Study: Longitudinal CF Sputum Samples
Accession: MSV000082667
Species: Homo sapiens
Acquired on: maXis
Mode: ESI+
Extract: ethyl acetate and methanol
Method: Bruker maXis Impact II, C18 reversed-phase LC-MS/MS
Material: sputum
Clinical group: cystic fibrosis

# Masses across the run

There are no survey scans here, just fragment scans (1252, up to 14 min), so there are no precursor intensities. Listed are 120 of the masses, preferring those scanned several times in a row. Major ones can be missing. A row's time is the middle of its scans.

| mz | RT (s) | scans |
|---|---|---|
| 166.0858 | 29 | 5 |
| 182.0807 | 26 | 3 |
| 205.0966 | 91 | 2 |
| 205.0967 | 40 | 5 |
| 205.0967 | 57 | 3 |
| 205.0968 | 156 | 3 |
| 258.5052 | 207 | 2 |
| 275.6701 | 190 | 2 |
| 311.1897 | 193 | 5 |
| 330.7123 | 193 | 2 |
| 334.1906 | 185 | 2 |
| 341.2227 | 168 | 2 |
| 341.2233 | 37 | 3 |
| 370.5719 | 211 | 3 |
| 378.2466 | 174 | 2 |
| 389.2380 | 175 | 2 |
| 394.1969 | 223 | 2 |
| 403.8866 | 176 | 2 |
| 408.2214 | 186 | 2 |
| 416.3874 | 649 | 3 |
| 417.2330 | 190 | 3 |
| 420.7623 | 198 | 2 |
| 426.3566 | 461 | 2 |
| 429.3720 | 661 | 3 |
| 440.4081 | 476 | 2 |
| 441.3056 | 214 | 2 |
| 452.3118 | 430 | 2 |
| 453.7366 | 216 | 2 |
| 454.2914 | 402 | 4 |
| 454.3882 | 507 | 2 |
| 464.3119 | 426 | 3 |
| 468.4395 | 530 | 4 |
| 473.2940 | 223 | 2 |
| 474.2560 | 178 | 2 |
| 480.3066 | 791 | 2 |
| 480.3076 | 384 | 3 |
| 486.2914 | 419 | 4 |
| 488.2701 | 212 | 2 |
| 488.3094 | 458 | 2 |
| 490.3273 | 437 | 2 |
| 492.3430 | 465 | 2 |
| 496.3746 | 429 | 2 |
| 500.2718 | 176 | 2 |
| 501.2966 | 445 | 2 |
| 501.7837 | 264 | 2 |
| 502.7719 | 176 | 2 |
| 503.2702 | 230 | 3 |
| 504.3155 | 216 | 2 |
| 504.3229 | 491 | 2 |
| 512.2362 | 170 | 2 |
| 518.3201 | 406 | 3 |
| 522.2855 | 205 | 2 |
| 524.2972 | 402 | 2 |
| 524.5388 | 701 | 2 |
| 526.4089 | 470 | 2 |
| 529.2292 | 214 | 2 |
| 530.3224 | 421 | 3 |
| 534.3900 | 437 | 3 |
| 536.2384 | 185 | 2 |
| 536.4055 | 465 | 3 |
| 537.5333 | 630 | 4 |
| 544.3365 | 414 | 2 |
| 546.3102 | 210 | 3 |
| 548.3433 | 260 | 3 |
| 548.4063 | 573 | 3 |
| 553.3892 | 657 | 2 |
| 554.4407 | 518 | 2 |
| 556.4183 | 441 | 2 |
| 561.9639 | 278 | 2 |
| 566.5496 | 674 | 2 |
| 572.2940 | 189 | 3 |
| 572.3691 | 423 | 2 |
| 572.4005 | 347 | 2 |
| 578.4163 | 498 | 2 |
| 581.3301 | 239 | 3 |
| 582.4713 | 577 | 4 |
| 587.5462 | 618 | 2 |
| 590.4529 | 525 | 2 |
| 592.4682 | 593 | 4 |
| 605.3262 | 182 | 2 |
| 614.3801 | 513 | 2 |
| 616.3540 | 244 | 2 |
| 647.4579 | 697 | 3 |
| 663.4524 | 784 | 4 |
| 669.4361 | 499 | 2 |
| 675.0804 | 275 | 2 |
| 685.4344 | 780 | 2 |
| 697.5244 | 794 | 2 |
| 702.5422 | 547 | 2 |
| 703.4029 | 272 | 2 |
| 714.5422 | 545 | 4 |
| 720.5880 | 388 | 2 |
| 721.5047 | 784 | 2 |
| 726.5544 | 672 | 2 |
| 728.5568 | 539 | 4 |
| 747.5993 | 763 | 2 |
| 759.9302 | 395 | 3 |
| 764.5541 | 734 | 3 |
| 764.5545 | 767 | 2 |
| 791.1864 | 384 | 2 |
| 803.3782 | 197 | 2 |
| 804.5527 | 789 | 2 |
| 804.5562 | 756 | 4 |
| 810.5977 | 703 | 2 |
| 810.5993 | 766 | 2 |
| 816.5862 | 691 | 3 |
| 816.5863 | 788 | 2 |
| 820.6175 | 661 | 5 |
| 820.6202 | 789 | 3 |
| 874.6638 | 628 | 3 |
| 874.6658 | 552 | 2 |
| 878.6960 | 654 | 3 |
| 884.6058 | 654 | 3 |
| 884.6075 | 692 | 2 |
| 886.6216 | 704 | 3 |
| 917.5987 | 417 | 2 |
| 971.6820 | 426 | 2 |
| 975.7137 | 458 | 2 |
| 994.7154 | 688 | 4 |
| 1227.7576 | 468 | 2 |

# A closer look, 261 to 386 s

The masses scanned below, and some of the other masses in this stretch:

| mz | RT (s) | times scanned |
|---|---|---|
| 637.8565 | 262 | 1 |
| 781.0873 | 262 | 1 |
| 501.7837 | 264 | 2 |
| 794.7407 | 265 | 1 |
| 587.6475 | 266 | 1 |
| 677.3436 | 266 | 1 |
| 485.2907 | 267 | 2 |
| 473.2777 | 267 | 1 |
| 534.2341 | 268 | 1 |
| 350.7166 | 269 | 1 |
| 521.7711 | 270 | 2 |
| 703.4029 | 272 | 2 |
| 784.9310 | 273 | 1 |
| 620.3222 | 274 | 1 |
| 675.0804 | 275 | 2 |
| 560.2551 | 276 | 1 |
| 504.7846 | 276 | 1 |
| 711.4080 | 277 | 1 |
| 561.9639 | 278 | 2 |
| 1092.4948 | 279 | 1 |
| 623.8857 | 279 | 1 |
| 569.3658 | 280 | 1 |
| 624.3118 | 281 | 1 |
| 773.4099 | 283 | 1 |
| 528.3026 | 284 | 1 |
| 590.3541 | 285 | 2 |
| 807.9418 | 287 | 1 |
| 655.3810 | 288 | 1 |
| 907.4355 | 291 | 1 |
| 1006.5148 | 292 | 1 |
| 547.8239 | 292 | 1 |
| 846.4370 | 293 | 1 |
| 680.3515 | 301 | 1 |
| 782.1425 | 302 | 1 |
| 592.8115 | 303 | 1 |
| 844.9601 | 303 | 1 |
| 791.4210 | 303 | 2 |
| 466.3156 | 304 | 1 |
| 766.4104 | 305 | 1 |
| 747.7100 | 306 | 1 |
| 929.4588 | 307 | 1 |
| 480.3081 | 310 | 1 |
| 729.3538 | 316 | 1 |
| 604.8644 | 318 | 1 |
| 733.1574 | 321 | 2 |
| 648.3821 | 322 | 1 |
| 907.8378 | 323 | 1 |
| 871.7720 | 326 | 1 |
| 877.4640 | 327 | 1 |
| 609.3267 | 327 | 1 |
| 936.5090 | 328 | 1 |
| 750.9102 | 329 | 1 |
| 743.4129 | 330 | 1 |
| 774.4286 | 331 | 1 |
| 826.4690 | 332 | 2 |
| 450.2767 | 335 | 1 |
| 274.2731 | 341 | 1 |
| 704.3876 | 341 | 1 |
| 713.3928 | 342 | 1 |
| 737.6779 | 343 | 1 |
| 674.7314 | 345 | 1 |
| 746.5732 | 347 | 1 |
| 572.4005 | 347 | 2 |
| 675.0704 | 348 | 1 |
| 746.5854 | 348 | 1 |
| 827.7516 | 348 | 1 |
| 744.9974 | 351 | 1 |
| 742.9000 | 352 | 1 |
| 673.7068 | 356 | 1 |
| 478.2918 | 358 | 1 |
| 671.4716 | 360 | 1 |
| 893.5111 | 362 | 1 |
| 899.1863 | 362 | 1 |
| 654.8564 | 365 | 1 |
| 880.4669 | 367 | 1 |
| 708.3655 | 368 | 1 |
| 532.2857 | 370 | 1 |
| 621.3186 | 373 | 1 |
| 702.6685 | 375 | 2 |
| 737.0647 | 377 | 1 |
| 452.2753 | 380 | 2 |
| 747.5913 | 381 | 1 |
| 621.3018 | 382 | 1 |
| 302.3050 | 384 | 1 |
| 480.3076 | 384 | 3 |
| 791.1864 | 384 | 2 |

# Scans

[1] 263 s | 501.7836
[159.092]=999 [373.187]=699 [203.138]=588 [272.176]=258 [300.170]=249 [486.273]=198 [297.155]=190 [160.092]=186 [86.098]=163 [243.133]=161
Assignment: By mass alone: 159.092 C10H11N2+.

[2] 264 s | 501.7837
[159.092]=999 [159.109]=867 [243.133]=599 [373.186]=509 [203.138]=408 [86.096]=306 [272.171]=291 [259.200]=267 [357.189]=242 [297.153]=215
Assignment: By mass alone: 159.092 C10H11N2+, 86.096 C5H12N+.

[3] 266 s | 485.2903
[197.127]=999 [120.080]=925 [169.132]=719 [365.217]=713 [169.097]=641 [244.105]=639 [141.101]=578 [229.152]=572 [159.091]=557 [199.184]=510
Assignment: By mass alone: 169.097 C8H13N2O2+, 120.080 C8H10N+.

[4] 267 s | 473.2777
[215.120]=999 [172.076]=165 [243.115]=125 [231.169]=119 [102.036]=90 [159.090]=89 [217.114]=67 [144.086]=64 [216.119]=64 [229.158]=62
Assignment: Best ion formula, uncertain: C22H41N4O5S+. Confidence 0.57.

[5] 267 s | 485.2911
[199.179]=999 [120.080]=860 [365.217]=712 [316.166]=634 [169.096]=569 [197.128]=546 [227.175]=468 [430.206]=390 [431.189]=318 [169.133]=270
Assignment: By mass alone: 169.133 C9H17N2O+, 120.080 C8H10N+.

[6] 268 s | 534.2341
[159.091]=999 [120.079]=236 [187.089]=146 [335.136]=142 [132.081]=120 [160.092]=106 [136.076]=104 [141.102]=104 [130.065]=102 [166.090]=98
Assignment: Assigned ions: 159.091 C10H11N2+, 141.102 C7H13N2O+, 136.076 C8H10NO+, 132.081 C9H10N+, 130.065 C9H8N+. Best ion formula, uncertain: C28H32N5O6+. Confidence 0.55.

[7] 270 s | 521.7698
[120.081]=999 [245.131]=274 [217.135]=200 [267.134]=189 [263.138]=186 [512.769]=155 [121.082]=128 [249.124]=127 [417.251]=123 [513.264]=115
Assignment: By mass alone: 120.081 C8H10N+.

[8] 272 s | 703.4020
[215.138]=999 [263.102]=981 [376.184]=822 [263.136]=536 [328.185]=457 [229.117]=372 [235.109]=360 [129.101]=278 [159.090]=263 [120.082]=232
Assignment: Ion C35H55N6O9+, likely [M+H]+ of C35H54N6O9; structure open. This scan alone may not settle the call. Confidence 0.87.

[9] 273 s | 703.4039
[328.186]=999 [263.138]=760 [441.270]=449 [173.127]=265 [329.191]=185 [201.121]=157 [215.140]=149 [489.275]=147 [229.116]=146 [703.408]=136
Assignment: Ion C35H55N6O9+, likely [M+H]+ of C35H54N6O9; structure open. This scan alone may not settle the call. Confidence 0.78.

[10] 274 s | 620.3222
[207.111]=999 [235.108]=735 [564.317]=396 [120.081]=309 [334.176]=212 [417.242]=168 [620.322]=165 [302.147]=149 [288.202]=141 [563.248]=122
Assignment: Mass differences fit C8H13NO5 to 417.242. By mass alone: 120.081 C8H10N+.

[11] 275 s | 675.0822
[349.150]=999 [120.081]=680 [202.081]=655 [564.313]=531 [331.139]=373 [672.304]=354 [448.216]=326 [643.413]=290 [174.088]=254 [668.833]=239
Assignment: No annotation.

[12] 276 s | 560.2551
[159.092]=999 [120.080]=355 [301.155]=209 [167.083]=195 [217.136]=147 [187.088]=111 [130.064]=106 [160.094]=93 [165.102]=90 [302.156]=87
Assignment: Ion C27H38N5O6S+, likely [M+H]+ of C27H37N5O6S; structure open. This scan alone may not settle the call. Confidence 0.72.

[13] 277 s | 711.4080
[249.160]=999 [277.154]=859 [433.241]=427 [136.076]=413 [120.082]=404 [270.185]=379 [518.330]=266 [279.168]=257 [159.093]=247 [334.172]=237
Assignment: Ion C37H55N6O8+, likely [M+H]+ of C37H54N6O8; structure open. Confidence 0.94. Class: Carboxylic acids and derivatives.

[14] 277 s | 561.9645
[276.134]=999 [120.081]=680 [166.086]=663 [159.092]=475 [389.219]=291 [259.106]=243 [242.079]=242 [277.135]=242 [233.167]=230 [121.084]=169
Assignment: By mass alone: 159.092 C10H11N2+, 120.081 C8H10N+.

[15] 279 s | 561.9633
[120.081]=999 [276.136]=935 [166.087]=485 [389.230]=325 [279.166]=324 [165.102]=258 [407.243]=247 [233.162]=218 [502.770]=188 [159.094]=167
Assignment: By mass alone: 165.102 C9H13N2O+, 120.081 C8H10N+.

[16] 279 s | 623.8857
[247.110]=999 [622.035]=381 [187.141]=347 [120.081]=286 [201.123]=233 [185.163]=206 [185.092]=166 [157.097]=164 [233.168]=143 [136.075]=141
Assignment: By mass alone: 157.097 C7H13N2O2+, 120.081 C8H10N+.

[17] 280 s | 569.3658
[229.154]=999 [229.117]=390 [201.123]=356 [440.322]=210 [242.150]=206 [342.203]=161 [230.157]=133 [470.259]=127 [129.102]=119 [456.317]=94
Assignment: Mass differences fit C5H7NO3 to 440.322. Best ion formula, uncertain: C27H49N6O7+. This scan alone may not settle the call. Confidence 0.69.

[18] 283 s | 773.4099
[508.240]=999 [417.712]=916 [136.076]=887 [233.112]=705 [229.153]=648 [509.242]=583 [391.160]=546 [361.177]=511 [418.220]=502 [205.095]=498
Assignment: By mass alone: 136.076 C8H10NO+.

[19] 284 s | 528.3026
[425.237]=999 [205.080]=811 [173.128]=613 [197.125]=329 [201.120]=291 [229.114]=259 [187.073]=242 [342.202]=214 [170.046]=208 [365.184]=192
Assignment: By mass alone: 173.128 C8H17N2O2+.

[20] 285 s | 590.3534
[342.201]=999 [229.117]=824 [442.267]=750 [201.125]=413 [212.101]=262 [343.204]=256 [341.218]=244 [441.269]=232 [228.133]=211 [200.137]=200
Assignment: No confident match or formula.

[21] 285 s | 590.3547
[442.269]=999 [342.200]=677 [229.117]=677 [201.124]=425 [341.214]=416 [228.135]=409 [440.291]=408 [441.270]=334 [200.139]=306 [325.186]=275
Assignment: Unassigned.

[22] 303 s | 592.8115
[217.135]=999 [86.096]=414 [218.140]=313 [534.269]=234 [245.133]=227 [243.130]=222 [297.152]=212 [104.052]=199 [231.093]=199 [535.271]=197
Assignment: By mass alone: 86.096 C5H12N+.

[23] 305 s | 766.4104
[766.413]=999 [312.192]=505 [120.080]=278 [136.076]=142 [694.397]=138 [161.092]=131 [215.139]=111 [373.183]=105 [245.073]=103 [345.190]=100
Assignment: By mass alone: 161.092 C6H13N2O3+, 136.076 C8H10NO+, 120.080 C8H10N+.

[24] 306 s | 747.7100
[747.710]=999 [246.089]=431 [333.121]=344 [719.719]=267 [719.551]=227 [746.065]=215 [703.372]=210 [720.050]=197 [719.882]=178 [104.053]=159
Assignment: No annotation.

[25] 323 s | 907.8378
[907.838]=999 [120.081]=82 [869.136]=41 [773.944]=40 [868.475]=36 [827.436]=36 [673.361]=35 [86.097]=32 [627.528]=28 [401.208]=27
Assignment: By mass alone: 120.081 C8H10N+, 86.097 C5H12N+.

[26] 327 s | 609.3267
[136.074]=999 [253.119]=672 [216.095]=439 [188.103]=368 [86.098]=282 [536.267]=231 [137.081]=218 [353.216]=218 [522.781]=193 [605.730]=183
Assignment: Best ion formula, uncertain: C33H45N4O7+. This spectrum alone may not be enough to confirm it.

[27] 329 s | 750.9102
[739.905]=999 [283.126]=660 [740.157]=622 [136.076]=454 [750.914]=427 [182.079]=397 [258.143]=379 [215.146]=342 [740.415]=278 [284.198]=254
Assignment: By mass alone: 136.076 C8H10NO+.

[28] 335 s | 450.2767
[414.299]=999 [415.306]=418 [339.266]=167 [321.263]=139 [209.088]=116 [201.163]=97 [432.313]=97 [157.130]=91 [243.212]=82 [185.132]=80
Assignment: Best ion formula, uncertain: C26H41ClNO3+. Confidence 0.55.

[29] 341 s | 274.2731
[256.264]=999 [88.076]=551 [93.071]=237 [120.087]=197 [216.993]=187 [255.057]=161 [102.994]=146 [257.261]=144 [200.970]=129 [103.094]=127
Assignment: Formula candidates: C16H36NO2+, score 0.85. If right, neutral C16H35NO2, [M+H]+. If C16H36NO2+: fragment formulas: 256.264 C16H34NO+, 88.076 C4H10NO+.

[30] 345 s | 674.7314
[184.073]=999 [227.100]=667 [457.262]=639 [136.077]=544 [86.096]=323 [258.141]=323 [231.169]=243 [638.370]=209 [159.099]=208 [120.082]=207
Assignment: By mass alone: 86.096 C5H12N+.

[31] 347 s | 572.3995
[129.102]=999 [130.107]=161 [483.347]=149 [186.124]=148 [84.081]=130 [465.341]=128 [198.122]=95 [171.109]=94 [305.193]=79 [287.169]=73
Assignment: Ion C28H54N5O7+, likely [M+H]+ of C28H53N5O7; structure open. Confidence 0.92. Class: Polypeptides. This scan alone may not settle the call.
Structure candidates for C28H53N5O7 [M+H]+, most likely first: 0.11 CCCCCCCCCCCCCC(=O)NCC(=O)NC(CCCCN)C(=O)NC(CO)C(=O)NC(C)C(=O)O (in silico); 0.89 not listed

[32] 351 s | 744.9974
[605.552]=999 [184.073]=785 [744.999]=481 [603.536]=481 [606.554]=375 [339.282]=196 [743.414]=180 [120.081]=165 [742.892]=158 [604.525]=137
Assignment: By mass alone: 120.081 C8H10N+.

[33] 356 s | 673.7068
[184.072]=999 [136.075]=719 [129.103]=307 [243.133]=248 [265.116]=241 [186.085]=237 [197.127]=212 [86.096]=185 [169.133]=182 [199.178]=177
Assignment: By mass alone: 136.075 C8H10NO+, 129.103 C6H13N2O+, 86.096 C5H12N+.

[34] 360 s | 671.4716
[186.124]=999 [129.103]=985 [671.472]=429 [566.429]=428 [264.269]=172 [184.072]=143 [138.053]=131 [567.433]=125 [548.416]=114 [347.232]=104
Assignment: Ion C33H63N6O8+, likely [M+H]+ of C33H62N6O8; structure open. Confidence 0.78.

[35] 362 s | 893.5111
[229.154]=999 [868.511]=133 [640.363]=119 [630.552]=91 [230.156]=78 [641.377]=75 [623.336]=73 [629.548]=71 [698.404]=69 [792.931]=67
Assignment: Best ion formula, uncertain: C46H69N8O10+. Confidence 0.55.

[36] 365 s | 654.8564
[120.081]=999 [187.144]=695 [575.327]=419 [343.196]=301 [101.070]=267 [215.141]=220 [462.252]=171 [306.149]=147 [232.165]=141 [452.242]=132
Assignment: By mass alone: 120.081 C8H10N+, 101.070 C4H9N2O+.

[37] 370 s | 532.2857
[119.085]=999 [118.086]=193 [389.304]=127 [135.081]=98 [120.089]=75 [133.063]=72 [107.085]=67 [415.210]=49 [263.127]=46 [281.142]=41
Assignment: By mass alone: 119.085 C9H11+, 118.086 C5H12NO2+, 107.085 C8H11+.

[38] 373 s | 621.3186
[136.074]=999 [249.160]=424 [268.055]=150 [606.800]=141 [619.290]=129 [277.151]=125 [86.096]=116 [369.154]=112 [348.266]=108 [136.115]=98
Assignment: By mass alone: 86.096 C5H12N+.

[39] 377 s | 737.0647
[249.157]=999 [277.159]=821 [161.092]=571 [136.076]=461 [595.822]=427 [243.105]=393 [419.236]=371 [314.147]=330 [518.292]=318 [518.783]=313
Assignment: By mass alone: 161.092 C6H13N2O3+, 136.076 C8H10NO+.

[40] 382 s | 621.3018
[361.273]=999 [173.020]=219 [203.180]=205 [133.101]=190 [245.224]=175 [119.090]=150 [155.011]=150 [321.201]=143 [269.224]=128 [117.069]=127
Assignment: A weak lead: LPI 20:4, C29H49O12P, [M+H]+. Confidence 0.59.

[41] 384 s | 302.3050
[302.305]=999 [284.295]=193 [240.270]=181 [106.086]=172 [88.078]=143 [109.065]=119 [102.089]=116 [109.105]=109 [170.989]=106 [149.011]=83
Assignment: Mass differences fit H2O to 284.295. Ion formula C18H40NO2+; adduct and structure open.

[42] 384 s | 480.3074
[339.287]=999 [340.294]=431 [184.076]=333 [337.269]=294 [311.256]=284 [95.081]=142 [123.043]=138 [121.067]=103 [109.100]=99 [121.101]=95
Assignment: Assigned product ions: 123.043 C7H7O2+, 121.101 C9H13+. Ion formula C23H47NO7P+; adduct and structure open.

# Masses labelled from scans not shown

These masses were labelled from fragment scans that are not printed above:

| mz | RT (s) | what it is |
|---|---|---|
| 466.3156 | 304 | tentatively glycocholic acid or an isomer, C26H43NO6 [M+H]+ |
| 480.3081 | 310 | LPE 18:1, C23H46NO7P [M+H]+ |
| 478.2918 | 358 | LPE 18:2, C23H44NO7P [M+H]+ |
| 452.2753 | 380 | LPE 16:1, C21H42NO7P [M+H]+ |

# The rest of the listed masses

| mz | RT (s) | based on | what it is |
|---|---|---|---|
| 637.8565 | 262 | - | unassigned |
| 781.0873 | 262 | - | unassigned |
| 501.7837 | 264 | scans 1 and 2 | unassigned |
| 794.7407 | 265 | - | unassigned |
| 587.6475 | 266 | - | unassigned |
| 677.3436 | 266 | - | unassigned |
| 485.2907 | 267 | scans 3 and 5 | unassigned |
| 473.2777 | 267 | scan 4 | tentatively C22H41N4O5S+ |
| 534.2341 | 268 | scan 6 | tentatively C28H32N5O6+ |
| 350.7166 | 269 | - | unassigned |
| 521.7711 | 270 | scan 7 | unassigned |
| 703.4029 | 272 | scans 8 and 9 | probably C35H54N6O9 [M+H]+ |
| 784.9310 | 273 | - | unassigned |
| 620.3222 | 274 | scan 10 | unassigned |
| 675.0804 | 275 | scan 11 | unassigned |
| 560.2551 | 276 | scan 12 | probably C27H37N5O6S [M+H]+ |
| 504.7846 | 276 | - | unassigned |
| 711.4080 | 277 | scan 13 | probably C37H54N6O8 [M+H]+ |
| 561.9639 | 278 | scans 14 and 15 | unassigned |
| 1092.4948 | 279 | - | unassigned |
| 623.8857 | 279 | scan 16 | unassigned |
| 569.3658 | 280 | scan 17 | tentatively C27H49N6O7+ |
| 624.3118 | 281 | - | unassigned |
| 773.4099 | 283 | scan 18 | unassigned |
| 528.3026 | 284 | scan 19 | unassigned |
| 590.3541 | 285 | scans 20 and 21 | unassigned |
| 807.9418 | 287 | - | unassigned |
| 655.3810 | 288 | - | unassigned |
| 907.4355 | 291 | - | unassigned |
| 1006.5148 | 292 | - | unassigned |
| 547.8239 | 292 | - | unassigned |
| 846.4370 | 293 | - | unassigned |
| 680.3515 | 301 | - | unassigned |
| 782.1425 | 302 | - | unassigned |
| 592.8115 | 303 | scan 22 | unassigned |
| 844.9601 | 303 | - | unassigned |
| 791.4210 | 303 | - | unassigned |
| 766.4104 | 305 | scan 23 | unassigned |
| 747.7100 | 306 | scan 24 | unassigned |
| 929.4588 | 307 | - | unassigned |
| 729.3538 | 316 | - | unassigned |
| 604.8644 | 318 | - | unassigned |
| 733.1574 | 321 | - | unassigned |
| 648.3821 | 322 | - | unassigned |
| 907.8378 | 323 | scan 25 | unassigned |
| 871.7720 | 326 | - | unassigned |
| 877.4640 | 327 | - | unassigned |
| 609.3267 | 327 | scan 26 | tentatively C33H45N4O7+ |
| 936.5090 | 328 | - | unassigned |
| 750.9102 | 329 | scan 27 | unassigned |
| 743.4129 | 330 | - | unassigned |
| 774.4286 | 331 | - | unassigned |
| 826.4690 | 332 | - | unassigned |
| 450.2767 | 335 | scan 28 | tentatively C26H41ClNO3+ |
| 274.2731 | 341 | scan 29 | unassigned |
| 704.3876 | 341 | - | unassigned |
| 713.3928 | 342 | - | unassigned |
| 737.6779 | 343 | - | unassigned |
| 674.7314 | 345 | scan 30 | unassigned |
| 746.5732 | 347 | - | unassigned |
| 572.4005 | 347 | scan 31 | probably C28H53N5O7 [M+H]+ |
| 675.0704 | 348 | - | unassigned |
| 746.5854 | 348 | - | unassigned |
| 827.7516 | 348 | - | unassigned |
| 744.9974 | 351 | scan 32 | unassigned |
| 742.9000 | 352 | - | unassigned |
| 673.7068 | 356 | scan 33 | unassigned |
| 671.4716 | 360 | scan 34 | probably C33H62N6O8 [M+H]+ |
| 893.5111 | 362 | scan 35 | tentatively C46H69N8O10+ |
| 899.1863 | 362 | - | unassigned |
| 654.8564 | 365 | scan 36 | unassigned |
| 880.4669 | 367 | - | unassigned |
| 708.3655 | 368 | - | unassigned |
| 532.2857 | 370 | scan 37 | unassigned |
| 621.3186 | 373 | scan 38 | unassigned |
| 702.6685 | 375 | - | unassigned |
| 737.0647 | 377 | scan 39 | unassigned |
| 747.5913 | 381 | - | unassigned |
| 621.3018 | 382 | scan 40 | tentatively LPI 20:4, C29H49O12P [M+H]+ |
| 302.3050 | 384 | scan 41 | probably C18H40NO2+ |
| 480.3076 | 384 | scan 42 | probably C23H47NO7P+ |
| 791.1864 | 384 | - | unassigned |